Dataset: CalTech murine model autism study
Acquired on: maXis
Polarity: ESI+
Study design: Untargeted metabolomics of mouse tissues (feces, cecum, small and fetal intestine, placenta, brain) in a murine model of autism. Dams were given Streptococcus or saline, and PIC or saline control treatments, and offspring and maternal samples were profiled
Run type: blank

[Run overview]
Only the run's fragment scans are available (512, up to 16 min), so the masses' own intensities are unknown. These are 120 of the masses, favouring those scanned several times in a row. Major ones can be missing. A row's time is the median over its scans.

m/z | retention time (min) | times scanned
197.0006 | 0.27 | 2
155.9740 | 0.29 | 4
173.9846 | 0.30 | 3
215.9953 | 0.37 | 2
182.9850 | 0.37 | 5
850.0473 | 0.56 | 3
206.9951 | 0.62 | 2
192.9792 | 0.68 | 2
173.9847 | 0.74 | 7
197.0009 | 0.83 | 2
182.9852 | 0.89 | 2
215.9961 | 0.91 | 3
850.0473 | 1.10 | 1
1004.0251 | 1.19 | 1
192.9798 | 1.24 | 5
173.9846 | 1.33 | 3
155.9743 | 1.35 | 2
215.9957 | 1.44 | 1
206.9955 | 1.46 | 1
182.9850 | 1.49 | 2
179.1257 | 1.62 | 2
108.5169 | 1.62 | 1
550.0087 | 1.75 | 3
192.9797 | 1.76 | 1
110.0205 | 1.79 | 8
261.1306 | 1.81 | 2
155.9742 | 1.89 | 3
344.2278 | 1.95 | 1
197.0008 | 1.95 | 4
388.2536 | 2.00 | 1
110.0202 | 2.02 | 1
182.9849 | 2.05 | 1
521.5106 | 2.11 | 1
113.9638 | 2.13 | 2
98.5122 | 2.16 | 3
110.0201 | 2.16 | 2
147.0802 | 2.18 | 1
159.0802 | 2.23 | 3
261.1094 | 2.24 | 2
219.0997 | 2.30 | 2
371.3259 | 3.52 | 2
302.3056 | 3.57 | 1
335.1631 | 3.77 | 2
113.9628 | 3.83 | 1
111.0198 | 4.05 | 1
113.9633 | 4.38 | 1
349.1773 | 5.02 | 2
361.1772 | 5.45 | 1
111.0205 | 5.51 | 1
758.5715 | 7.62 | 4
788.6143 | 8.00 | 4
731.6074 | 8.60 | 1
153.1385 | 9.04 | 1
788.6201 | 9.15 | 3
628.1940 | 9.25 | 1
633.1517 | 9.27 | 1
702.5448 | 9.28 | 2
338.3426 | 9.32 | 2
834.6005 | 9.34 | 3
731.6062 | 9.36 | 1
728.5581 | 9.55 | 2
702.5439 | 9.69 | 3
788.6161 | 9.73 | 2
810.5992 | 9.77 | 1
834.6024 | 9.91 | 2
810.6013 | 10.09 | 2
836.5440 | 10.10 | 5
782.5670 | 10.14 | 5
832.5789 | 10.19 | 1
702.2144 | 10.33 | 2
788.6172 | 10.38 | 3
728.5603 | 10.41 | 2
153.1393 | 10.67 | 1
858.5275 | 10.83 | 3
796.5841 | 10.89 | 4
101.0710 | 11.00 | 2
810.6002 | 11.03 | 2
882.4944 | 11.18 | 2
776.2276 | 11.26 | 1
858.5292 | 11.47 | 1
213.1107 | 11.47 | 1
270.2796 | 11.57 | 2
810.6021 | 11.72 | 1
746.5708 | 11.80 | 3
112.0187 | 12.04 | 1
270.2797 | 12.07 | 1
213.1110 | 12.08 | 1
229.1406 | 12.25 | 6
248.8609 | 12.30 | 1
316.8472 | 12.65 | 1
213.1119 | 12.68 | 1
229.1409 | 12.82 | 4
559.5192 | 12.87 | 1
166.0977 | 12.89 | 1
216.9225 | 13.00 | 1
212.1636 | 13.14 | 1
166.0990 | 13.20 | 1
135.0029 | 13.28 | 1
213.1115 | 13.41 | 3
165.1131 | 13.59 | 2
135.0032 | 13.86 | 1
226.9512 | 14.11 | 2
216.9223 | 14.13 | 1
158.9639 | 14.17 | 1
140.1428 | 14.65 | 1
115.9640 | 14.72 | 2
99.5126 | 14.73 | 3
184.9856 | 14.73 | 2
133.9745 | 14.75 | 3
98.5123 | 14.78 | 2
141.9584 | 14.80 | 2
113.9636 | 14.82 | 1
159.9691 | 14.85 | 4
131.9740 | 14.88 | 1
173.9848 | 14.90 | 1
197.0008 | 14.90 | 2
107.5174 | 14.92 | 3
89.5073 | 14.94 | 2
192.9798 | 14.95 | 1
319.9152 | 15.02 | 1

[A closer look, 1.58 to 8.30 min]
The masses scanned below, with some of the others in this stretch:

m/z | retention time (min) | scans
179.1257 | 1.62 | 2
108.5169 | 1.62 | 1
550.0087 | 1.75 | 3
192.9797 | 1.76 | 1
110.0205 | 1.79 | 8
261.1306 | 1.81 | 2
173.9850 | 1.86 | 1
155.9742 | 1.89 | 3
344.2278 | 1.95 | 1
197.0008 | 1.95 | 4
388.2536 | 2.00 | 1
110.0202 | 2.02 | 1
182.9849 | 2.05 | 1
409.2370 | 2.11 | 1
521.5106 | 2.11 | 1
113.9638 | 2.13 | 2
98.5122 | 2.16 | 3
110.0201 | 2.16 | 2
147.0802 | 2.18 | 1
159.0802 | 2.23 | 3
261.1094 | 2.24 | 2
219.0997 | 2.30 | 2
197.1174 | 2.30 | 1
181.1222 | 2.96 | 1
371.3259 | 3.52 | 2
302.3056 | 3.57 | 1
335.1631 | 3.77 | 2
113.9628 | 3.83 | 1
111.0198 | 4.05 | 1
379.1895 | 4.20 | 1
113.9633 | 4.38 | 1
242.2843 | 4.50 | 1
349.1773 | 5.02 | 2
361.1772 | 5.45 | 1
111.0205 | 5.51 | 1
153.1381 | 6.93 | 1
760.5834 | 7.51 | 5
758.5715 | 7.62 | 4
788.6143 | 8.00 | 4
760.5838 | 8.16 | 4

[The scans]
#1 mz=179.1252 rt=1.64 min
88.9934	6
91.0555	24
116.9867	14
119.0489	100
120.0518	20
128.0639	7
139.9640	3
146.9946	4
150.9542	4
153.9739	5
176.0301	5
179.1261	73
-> Ion formula probably C11H16NO+. The selected precursor is its M+1 isotope peak. (p = 0.82)

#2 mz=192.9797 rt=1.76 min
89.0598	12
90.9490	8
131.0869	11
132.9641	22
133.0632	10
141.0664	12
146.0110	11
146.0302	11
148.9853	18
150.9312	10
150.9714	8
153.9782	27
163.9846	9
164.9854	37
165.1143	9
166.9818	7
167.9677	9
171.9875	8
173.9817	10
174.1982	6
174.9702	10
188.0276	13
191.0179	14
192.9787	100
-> Precursor loses CO to 164.9854.

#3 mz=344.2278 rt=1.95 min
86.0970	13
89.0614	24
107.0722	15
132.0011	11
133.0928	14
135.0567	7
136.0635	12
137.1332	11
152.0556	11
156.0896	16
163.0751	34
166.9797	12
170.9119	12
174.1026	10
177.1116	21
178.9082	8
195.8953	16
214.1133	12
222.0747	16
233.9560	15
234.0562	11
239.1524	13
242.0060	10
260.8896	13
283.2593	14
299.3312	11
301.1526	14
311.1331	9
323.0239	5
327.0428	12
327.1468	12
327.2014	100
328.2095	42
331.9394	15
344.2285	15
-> Ion formula probably C14H34NO8+. A better scan would help confirm this.

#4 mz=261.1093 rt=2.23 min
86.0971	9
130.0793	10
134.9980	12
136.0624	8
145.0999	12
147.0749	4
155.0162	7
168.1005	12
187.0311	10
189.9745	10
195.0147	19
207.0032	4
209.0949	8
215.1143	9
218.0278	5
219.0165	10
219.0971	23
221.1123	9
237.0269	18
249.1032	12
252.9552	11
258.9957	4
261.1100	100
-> Precursor loses C2H2O to 219.0971.

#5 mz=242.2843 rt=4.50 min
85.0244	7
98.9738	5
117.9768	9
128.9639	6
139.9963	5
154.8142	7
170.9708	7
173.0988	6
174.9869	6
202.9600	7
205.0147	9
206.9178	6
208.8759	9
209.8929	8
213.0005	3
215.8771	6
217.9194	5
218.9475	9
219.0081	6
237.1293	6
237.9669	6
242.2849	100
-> Ion formula probably C16H36N+.

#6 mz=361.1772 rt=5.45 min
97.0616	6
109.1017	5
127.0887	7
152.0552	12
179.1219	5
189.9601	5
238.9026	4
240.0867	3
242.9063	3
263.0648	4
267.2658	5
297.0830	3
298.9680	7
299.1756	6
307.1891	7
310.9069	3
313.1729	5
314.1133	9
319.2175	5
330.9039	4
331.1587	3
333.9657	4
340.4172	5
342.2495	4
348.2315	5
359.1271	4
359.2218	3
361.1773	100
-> Precursor loses CH4S to 313.1729.

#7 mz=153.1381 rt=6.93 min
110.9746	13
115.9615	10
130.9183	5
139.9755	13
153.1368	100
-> Ion formula probably C9H17N2+.

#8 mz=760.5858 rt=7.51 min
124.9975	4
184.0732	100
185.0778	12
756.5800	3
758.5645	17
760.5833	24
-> PC 34:1, C42H82NO8P, [M+H]+; phosphatidylcholine by its class-specific fragments.
Peak formulas, by exact mass:
  184.0732 C5H15NO4P+
  760.5833 precursor

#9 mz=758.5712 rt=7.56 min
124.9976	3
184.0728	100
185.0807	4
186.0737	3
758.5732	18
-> Fragments are those of a phosphatidylcholine. Mass fits PC 34:2, C42H80NO8P, as [M+H]+.
Peak formulas, by exact mass:
  184.0728 C5H15NO4P+
  758.5732 precursor

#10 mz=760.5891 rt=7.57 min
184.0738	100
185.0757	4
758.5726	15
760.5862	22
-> Ion C42H83NO8P+, likely [M+H]+ of C42H82NO8P; structure open. (p = 0.95) Likely class: Glycerophospholipids.

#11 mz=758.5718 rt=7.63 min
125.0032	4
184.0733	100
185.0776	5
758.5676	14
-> Fragments are those of a phosphatidylcholine. Mass fits PC 34:2, C42H80NO8P, as [M+H]+.
Peak formulas, by exact mass:
  184.0733 C5H15NO4P+
  758.5676 precursor

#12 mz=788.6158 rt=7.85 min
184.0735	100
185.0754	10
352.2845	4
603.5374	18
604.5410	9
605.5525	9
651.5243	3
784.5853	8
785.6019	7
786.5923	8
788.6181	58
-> Lipid: PC 36:1 (C44H86NO8P, [M+H]+).
Peak formulas, by exact mass:
  184.0735 C5H15NO4P+
  788.6181 precursor

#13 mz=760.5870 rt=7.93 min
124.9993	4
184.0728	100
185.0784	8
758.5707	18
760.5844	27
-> Lipid: PC 34:1 (C42H82NO8P, [M+H]+).
Peak formulas, by exact mass:
  124.9993 C2H6O4P+
  184.0728 C5H15NO4P+
  760.5844 precursor

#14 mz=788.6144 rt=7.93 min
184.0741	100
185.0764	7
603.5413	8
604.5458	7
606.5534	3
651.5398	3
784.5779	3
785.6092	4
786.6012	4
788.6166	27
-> Level 3: PC 36:1 | C44H86NO8P | [M+H]+.

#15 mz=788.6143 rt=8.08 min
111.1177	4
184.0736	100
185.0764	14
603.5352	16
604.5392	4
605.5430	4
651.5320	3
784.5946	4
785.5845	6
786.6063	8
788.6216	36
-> Lipid: PC 36:1 (C44H86NO8P, [M+H]+).
Peak formulas, by exact mass:
  111.1177 C8H15+
  184.0736 C5H15NO4P+
  603.5352 C39H71O4+
  788.6216 precursor

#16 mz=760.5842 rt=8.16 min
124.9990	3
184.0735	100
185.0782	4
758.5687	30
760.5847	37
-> phosphatidylcholine; PC 34:1; C42H82NO8P; [M+H]+.
Peak formulas, by exact mass:
  184.0735 C5H15NO4P+
  760.5847 precursor

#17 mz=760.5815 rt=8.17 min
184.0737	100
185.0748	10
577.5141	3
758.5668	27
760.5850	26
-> Lipid: PC 34:1 (C42H82NO8P, [M+H]+).
Peak formulas, by exact mass:
  184.0737 C5H15NO4P+
  760.5850 precursor

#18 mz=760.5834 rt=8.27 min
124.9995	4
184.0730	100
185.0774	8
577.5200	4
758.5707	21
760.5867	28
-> phosphatidylcholine; PC 34:1; C42H82NO8P; [M+H]+.
Peak formulas, by exact mass:
  184.0730 C5H15NO4P+
  577.5200 C37H69O4+ (loss of C5H14NO4P)
  760.5867 precursor

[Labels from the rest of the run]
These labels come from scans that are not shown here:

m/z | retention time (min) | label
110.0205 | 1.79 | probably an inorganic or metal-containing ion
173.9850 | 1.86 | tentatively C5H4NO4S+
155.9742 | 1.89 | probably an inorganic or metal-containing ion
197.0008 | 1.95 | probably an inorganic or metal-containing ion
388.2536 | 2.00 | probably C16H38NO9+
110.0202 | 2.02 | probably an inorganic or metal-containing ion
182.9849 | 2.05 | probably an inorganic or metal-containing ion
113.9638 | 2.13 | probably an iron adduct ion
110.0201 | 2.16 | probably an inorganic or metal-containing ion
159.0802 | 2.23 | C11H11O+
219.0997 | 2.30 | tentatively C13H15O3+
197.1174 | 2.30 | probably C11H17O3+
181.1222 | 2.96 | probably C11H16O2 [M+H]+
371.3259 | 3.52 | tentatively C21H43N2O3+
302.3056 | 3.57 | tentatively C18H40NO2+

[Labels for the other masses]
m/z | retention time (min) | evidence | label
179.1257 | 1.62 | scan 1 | perhaps an isotope peak of C11H16NO+
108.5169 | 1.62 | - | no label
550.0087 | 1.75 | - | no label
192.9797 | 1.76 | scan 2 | no label
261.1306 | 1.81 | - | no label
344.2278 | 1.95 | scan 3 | tentatively C14H34NO8+
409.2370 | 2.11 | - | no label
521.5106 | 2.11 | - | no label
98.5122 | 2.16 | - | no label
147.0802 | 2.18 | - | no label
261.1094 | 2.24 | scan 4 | no label
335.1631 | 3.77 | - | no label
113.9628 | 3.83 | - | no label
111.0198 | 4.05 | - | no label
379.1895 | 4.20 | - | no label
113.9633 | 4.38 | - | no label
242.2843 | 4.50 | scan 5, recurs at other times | tentatively C16H36N+ (perhaps background, or a peak's tail)
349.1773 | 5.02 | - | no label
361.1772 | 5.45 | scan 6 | no label
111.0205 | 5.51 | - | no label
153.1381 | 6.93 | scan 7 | tentatively C9H17N2+
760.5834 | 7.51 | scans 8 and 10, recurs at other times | PC 34:1, C42H82NO8P [M+H]+ (perhaps background, or a peak's tail)
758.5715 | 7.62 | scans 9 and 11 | PC 34:2, C42H80NO8P [M+H]+
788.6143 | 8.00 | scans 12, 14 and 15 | PC 36:1, C44H86NO8P [M+H]+
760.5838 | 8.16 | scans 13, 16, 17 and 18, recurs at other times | PC 34:1, C42H82NO8P [M+H]+ (perhaps background, or a peak's tail)